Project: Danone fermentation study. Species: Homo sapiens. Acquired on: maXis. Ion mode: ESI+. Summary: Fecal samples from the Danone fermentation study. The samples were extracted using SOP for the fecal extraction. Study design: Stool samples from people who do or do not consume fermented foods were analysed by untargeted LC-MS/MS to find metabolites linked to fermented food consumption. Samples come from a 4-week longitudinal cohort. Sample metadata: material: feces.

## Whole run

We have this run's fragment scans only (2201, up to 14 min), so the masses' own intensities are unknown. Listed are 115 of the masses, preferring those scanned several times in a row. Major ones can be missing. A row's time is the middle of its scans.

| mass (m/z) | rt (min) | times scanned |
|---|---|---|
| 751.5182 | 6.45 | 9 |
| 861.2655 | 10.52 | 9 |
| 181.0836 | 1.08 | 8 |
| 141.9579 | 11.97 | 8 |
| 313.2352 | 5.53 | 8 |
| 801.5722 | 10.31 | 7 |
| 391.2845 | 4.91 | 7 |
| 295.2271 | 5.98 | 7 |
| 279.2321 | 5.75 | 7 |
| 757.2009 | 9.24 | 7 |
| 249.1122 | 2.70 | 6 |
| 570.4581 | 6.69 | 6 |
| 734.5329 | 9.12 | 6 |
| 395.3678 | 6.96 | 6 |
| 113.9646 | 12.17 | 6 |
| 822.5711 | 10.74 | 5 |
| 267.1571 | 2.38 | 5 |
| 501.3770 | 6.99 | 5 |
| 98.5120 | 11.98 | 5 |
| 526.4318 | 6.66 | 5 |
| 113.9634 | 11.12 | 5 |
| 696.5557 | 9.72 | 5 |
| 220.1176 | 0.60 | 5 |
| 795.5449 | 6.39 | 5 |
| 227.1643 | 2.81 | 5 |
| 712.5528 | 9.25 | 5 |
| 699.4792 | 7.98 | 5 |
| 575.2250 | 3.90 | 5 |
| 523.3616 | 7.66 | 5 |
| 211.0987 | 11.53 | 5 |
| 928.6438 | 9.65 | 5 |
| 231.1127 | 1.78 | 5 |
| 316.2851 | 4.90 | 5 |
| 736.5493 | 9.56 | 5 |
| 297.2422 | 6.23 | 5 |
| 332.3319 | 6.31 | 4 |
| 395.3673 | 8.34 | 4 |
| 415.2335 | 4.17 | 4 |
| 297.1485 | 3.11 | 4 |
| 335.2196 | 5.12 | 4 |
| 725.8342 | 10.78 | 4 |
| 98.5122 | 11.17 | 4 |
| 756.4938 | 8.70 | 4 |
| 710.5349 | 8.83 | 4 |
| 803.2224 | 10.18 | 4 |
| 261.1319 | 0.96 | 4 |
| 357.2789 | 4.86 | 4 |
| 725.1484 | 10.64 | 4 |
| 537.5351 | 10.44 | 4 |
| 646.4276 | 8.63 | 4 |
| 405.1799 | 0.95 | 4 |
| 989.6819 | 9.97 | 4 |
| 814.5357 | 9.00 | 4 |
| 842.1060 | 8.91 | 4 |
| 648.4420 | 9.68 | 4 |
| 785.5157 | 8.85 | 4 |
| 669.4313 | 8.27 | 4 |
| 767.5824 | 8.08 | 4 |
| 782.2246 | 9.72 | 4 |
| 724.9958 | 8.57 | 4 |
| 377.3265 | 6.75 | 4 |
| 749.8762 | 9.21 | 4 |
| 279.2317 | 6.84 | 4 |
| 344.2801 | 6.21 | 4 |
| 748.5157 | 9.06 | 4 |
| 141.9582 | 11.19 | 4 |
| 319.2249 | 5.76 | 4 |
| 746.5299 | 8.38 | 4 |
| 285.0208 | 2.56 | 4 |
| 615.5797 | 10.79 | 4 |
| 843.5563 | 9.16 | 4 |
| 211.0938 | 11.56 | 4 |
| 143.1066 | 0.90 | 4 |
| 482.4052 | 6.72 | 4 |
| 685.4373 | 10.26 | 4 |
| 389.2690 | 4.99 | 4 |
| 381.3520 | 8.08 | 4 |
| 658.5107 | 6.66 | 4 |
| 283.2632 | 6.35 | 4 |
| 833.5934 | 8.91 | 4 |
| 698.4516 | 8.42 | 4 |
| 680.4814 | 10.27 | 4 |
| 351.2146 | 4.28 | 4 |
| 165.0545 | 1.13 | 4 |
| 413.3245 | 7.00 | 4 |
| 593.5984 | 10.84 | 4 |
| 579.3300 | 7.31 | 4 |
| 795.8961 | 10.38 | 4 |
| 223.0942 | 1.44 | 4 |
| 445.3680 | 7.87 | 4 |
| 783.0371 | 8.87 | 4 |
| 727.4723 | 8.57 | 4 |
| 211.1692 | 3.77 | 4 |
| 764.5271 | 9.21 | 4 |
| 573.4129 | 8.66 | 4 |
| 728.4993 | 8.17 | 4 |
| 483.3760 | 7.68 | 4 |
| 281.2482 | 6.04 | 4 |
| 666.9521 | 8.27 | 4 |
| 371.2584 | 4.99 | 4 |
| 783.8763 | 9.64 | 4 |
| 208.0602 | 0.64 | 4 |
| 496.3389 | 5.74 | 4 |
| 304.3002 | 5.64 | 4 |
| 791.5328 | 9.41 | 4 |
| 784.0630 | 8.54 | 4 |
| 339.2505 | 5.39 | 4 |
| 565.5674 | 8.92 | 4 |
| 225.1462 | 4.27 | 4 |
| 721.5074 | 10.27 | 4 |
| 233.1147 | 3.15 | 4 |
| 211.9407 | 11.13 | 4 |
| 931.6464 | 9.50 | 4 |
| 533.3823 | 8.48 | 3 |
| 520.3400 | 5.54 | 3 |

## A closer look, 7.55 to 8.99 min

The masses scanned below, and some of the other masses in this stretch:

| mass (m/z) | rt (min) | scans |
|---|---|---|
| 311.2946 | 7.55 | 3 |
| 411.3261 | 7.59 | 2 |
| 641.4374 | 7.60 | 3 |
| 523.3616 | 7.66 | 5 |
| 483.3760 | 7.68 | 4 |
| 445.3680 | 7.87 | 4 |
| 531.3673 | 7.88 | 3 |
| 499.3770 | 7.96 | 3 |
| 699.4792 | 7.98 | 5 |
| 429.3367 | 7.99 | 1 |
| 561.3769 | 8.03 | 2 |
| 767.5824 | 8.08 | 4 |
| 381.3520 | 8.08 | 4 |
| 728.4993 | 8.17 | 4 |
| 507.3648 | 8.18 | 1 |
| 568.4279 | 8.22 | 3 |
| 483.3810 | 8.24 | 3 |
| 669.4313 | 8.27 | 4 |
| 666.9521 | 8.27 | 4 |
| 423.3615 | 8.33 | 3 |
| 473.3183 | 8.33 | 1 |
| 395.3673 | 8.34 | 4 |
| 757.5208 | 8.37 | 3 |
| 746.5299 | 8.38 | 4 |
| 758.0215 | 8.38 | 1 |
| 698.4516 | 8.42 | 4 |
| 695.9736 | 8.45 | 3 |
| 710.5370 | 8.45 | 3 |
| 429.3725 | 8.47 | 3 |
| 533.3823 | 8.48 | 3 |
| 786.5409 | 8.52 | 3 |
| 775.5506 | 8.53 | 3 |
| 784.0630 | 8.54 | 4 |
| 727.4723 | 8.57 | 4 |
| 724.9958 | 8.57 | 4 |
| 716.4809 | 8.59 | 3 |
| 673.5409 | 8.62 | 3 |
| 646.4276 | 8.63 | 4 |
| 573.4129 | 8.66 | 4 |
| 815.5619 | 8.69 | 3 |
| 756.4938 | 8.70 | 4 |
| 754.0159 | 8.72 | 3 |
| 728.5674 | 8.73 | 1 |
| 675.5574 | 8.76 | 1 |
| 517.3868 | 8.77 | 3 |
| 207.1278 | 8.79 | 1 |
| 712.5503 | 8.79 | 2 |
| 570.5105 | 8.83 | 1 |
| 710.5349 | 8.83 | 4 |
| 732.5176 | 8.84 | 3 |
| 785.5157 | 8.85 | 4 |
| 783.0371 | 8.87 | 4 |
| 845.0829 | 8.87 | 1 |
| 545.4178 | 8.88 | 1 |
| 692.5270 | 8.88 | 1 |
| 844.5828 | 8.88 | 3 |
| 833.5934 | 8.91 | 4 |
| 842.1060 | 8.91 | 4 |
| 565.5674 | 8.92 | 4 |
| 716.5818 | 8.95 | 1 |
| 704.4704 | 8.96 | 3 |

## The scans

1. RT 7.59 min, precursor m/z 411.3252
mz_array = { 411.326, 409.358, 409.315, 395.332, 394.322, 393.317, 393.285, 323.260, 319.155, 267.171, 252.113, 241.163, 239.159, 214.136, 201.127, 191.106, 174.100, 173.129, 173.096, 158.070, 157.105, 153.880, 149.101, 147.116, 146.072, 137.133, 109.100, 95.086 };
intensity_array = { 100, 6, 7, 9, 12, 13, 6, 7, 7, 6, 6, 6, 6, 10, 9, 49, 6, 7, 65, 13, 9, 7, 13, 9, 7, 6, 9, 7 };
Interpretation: Composition C28H43O2+; not identified further.
Peak formulas, by exact mass: 95.086 C7H11+; 109.100 C8H13+; 137.133 C10H17+; 146.072 C10H10O+•; 147.116 C11H15+; 173.096 C12H13O+; 191.106 C12H15O2+; 201.127 C14H17O+; 394.322 C28H42O+•; 411.326 C28H43O2+ precursor

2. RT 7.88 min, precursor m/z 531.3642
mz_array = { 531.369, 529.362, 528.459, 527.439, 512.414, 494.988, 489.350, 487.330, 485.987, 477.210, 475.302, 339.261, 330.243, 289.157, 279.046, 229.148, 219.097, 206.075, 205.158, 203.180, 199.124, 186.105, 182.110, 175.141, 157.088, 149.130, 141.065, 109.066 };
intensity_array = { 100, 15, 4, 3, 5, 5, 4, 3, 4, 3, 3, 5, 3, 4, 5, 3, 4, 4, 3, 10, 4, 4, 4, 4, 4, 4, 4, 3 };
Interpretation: Neutral losses: C4H8 to 475.302.

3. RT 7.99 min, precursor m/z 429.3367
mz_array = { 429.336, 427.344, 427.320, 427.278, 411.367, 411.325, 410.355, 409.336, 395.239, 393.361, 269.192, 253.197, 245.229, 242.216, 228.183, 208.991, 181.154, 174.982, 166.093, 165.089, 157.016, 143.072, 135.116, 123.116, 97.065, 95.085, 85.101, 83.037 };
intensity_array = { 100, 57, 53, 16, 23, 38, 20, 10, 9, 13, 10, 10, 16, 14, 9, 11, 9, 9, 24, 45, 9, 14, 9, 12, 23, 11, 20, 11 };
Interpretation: Neutral losses: HCl to 393.361. By mass alone: 97.065 C6H9O+, 85.101 C6H13+.

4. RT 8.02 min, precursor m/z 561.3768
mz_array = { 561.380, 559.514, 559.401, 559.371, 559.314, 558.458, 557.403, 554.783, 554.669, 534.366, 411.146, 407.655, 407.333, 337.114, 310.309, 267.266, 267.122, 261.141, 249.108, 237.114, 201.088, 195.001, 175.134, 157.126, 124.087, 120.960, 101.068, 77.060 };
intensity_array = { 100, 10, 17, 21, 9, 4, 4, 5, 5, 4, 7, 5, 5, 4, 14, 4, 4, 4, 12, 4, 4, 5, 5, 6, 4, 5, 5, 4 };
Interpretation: Neutral losses: HCN to 534.366. By mass alone: 124.087 C6H10N3+, 77.060 C3H9O2+.

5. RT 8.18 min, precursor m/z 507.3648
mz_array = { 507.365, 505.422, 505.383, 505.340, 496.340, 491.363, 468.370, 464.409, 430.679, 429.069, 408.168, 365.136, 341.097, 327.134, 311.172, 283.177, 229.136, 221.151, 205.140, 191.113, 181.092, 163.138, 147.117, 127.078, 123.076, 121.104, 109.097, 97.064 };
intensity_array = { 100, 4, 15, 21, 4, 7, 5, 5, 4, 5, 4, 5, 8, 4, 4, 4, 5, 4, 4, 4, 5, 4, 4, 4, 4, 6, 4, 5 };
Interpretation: By mass alone: 147.117 C11H15+.

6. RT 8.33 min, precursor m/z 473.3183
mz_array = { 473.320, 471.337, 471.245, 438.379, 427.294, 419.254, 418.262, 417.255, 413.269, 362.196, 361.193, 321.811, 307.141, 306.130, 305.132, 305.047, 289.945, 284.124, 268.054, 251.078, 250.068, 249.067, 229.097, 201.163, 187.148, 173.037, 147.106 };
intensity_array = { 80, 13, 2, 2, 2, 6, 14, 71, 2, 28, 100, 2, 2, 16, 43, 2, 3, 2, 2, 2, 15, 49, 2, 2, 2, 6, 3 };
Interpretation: C29H46O3P+; most likely C29H45O3P as [M+H]+. No structure assigned.
Ranked candidates for C29H45O3P [M+H]+: CC(C)(C)c1ccc(OP(C)(=O)Oc2ccc(C(C)(C)C)cc2C(C)(C)C)c(C(C)(C)C)c1, p=25%; bis(2,4-ditert-butylphenyl) methyl phosphite, COP(Oc1ccc(C(C)(C)C)cc1C(C)(C)C)Oc1ccc(C(C)(C)C)cc1C(C)(C)C, p=14%; Cc1cc(C(C)(C)C)c(OP(O)Oc2ccc(C(C)(C)C)cc2C(C)(C)C)c(C(C)(C)C)c1, p=11%; something else, p=50%
Peak formulas, by exact mass: 249.067 C13H14O3P+; 361.193 C21H30O3P+; 417.255 C25H38O3P+ loss of C4H8; 473.320 C29H46O3P+ precursor

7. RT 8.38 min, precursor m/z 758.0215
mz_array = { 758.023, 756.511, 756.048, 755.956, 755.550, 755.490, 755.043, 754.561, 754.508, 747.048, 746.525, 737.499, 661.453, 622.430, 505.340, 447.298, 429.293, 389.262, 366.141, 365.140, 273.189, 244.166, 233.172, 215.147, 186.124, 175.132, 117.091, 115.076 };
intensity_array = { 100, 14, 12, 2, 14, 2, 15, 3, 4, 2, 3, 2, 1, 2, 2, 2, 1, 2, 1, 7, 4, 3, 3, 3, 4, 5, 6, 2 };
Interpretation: By mass alone: 117.091 C6H13O2+, 115.076 C6H11O2+.

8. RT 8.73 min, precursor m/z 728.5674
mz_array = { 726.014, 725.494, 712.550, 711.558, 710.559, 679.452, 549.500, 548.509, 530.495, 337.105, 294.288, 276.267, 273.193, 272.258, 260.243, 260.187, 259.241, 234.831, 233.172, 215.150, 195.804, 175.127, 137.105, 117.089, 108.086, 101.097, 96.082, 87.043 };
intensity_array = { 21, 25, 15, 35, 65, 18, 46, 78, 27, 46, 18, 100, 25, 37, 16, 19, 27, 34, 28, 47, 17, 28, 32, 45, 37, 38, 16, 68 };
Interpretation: Tentative composition C41H78NO9+.

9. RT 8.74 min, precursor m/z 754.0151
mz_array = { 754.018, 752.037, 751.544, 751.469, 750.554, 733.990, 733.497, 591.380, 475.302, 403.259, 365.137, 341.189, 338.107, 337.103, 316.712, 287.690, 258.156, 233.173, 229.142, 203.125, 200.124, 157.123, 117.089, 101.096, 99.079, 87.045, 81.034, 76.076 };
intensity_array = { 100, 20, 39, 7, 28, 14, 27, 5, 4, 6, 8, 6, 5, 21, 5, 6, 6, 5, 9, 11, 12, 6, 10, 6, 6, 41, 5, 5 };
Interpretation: By mass alone: 101.096 C6H13O+, 81.034 C5H5O+, 76.076 C3H10NO+.

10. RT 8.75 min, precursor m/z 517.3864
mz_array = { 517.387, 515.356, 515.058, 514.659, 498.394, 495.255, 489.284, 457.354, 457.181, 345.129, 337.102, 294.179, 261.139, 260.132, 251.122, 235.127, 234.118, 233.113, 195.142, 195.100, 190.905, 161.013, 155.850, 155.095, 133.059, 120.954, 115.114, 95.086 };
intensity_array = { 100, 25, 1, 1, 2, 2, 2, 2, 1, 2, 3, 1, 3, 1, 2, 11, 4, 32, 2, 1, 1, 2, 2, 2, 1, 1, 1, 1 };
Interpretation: Composition C30H54NaO5+; not identified further. This scan alone may not settle the call.

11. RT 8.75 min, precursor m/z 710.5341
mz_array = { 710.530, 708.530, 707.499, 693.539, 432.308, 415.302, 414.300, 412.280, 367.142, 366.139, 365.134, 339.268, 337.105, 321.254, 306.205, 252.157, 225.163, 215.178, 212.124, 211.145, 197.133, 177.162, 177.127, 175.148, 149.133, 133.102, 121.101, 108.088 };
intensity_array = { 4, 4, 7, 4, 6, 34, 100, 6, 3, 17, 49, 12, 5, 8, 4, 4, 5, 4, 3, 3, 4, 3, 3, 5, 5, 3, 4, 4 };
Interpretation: C44H72NO6+; most likely C44H71NO6 as [M+H]+. No structure assigned. This scan alone may not settle the call.
Ranked candidates for C44H71NO6 [M+H]+: CCC=CCC=CCC=CCCCCCCCC(=O)OC1CCC2(C)C(CCC3C2CC(O)C2(C)C(C(C)CCC(=O)NCC(=O)O)CCC32)C1, p=25%; something else, p=75%
Peak formulas, by exact mass: 121.101 C9H13+; 149.133 C11H17+; 175.148 C13H19+; 197.133 C15H17+; 225.163 C17H21+; 339.268 C24H35O+; 414.300 C26H40NO3+; 710.530 C44H72NO6+ precursor

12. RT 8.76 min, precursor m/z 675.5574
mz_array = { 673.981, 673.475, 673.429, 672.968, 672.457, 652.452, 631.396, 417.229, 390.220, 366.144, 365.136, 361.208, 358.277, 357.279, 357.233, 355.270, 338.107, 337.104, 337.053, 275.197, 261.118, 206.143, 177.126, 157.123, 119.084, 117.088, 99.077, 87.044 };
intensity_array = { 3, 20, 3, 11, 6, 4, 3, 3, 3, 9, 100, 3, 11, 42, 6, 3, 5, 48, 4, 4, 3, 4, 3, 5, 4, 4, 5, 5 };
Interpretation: Tentative composition C42H75O6+. This scan alone may not settle the call.

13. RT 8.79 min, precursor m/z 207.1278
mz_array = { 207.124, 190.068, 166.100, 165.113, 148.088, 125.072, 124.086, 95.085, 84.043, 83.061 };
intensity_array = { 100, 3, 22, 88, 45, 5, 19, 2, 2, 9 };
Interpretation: Not annotated.

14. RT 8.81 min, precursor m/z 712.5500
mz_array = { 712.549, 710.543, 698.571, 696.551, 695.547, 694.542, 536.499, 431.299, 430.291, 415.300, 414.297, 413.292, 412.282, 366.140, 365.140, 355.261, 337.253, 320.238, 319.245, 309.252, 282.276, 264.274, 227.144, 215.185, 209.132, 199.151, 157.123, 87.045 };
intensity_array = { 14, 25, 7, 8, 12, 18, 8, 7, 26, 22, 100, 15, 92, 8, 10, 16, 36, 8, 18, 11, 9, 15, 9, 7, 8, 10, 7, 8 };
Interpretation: Tentative composition C44H74NO6+.
Ranked candidates for C44H73NO6 [M+H]+: CCCCCC=CCC=CCCCCCCCC(=O)OC1CCC2(C)C(CCC3C2CC(O)C2(C)C(C(C)CCC(=O)NCC(=O)O)CCC32)C1, p=21%; something else, p=79%
Peak formulas, by exact mass: 157.123 C9H17O2+; 209.132 C16H17+; 320.238 C23H30N+; 337.253 C24H33O+; 412.282 C23H40O6+•; 413.292 C26H39NO3+•; 694.542 C44H72NO5+ loss of H2O; 695.547 C44H73NO5+•

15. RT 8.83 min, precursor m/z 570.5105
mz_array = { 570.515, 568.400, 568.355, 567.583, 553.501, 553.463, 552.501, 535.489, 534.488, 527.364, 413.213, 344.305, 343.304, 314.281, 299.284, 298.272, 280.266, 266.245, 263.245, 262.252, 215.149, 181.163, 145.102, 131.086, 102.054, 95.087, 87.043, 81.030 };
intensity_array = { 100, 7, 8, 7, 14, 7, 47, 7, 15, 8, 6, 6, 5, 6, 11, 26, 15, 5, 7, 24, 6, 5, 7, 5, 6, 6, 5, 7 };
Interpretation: Neutral losses: H2O to 552.501. By mass alone: 131.086 C10H11+.

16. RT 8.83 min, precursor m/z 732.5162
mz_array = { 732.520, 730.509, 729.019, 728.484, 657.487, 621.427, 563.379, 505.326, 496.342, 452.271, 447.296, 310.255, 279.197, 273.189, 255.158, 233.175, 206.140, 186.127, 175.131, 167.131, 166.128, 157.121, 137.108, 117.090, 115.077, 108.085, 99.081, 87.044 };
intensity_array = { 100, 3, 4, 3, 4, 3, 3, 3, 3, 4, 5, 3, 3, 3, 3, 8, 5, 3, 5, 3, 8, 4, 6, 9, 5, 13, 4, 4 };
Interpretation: Appears at about the same time as scan 11, and together they fit one molecule, C44H71NO6, as [M+H]+ there and [M+Na]+ here. That would make the ion C44H71NNaO6+.

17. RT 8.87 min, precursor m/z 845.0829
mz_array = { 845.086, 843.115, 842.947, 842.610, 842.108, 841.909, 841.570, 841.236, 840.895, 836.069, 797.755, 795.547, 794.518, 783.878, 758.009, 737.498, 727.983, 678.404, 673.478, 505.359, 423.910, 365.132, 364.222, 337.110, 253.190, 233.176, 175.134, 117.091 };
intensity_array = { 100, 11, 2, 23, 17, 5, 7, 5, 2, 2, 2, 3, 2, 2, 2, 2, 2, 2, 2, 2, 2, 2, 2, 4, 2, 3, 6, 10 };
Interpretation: By mass alone: 117.091 C6H13O2+.

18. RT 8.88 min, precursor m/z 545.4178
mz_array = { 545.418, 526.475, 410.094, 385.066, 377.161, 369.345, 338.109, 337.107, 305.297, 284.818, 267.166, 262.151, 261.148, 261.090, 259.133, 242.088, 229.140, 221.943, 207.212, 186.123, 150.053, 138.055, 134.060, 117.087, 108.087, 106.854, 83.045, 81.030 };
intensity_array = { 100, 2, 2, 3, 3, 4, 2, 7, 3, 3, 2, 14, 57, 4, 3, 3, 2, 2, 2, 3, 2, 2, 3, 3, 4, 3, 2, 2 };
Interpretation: Tentative composition C34H57O5+. This scan alone may not settle the call.
Peak formulas, by exact mass: 259.133 C16H19O3+; 261.148 C16H21O3+; 545.418 C34H57O5+ precursor

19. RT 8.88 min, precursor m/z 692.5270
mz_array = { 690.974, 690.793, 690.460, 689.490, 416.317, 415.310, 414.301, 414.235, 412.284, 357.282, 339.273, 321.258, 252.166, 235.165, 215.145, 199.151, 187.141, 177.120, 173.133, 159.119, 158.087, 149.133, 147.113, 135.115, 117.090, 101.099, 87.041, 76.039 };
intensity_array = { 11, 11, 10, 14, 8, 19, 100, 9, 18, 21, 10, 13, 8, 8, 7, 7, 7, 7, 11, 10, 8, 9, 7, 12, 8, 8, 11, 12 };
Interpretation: By mass alone: 147.113 C6H15N2O2+, 76.039 C2H6NO2+.

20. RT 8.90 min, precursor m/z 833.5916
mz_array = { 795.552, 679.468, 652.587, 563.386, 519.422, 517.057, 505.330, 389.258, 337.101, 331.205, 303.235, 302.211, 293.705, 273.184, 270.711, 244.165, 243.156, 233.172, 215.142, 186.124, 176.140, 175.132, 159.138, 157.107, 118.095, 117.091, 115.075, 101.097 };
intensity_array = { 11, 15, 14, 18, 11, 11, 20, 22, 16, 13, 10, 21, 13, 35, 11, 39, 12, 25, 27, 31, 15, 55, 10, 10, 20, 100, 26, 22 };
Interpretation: By mass alone: 159.138 C9H19O2+, 117.091 C6H13O2+, 115.075 C6H11O2+.

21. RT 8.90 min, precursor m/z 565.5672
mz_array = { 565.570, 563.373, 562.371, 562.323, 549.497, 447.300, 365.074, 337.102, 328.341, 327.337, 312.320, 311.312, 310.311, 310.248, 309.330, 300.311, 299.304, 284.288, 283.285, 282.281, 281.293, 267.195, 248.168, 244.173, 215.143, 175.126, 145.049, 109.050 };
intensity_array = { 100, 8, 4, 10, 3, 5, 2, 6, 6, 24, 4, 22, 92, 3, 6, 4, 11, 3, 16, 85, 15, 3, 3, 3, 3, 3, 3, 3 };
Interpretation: Composition C36H73N2O2+; not identified further. This scan alone may not settle the call.

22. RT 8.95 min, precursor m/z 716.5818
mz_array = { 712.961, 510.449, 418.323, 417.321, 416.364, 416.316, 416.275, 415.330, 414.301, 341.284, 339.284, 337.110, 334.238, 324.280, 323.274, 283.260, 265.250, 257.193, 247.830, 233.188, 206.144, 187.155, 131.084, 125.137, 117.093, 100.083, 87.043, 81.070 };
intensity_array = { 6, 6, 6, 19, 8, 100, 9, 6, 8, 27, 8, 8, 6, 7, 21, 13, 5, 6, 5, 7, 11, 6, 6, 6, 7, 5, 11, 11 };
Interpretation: Tentative composition C44H78NO6+.
Peak formulas, by exact mass: 81.070 C6H9+; 334.238 C20H32NO3+; 341.284 C24H37O+; 414.301 C26H40NO3+; 416.316 C26H42NO3+

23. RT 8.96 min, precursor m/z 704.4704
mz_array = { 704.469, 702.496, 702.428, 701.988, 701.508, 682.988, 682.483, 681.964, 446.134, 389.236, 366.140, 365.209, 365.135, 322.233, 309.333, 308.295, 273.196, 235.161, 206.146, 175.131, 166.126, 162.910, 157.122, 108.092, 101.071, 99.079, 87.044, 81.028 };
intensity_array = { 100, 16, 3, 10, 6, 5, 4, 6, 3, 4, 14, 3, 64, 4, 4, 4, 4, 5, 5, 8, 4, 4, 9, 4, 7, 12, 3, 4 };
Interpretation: By mass alone: 157.122 C9H17O2+, 101.071 C4H9N2O+.

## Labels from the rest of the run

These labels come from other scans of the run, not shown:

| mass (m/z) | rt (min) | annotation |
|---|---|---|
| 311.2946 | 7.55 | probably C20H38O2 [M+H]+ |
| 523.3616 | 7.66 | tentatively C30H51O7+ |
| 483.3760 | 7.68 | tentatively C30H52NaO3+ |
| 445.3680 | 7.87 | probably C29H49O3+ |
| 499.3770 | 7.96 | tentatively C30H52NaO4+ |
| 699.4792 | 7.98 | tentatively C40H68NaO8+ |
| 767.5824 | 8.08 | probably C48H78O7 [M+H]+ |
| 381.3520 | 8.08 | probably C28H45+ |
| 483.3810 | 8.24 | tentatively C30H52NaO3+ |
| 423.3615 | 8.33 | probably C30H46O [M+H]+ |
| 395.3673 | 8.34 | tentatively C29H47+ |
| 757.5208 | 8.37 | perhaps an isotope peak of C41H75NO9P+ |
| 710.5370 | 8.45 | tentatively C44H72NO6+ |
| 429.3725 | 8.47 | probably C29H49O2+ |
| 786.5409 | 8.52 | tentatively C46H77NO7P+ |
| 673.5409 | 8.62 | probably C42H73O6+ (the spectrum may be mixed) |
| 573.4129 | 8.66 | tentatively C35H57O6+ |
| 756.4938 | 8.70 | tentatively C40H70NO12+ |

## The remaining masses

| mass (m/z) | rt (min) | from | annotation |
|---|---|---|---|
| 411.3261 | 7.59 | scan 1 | C28H43O2+ |
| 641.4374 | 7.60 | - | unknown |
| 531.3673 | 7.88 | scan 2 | unknown |
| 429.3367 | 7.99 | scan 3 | unknown |
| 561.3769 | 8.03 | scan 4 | unknown |
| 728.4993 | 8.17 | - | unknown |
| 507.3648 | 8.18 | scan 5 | unknown |
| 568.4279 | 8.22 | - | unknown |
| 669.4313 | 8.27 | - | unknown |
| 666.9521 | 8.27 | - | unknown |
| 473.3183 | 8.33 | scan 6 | probably C29H45O3P [M+H]+ |
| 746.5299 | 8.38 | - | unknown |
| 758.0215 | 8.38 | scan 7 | unknown |
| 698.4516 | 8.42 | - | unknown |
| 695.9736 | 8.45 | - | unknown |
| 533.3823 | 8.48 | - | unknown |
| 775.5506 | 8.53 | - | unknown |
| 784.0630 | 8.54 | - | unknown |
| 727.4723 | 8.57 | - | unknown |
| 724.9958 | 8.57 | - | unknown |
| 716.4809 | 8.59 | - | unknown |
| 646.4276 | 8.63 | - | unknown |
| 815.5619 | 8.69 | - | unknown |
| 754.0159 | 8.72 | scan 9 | unknown |
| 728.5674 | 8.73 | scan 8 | tentatively C41H78NO9+ |
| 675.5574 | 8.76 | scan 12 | tentatively C42H75O6+ |
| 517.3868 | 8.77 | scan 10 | probably C30H54NaO5+ |
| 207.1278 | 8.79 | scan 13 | unknown |
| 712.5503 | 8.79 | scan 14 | tentatively C44H74NO6+ |
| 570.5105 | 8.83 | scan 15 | unknown |
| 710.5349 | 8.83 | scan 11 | probably C44H71NO6 [M+H]+ |
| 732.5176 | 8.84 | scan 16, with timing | probably [M+Na]+ of the molecule that gives 710.5349 (C44H71NO6) |
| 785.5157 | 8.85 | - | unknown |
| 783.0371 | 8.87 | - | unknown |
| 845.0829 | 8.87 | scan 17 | unknown |
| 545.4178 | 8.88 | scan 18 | tentatively C34H57O5+ |
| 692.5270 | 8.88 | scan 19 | unknown |
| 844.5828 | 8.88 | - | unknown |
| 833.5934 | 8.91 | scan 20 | unknown |
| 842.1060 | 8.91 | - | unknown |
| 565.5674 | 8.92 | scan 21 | probably C36H73N2O2+ |
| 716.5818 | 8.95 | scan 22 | tentatively C44H78NO6+ |
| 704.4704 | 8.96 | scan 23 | unknown |

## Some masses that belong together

- At 8.83 min, 2 masses probably come from one molecule, C44H71NO6: 710.5349 [M+H]+ and 732.5176 [M+Na]+.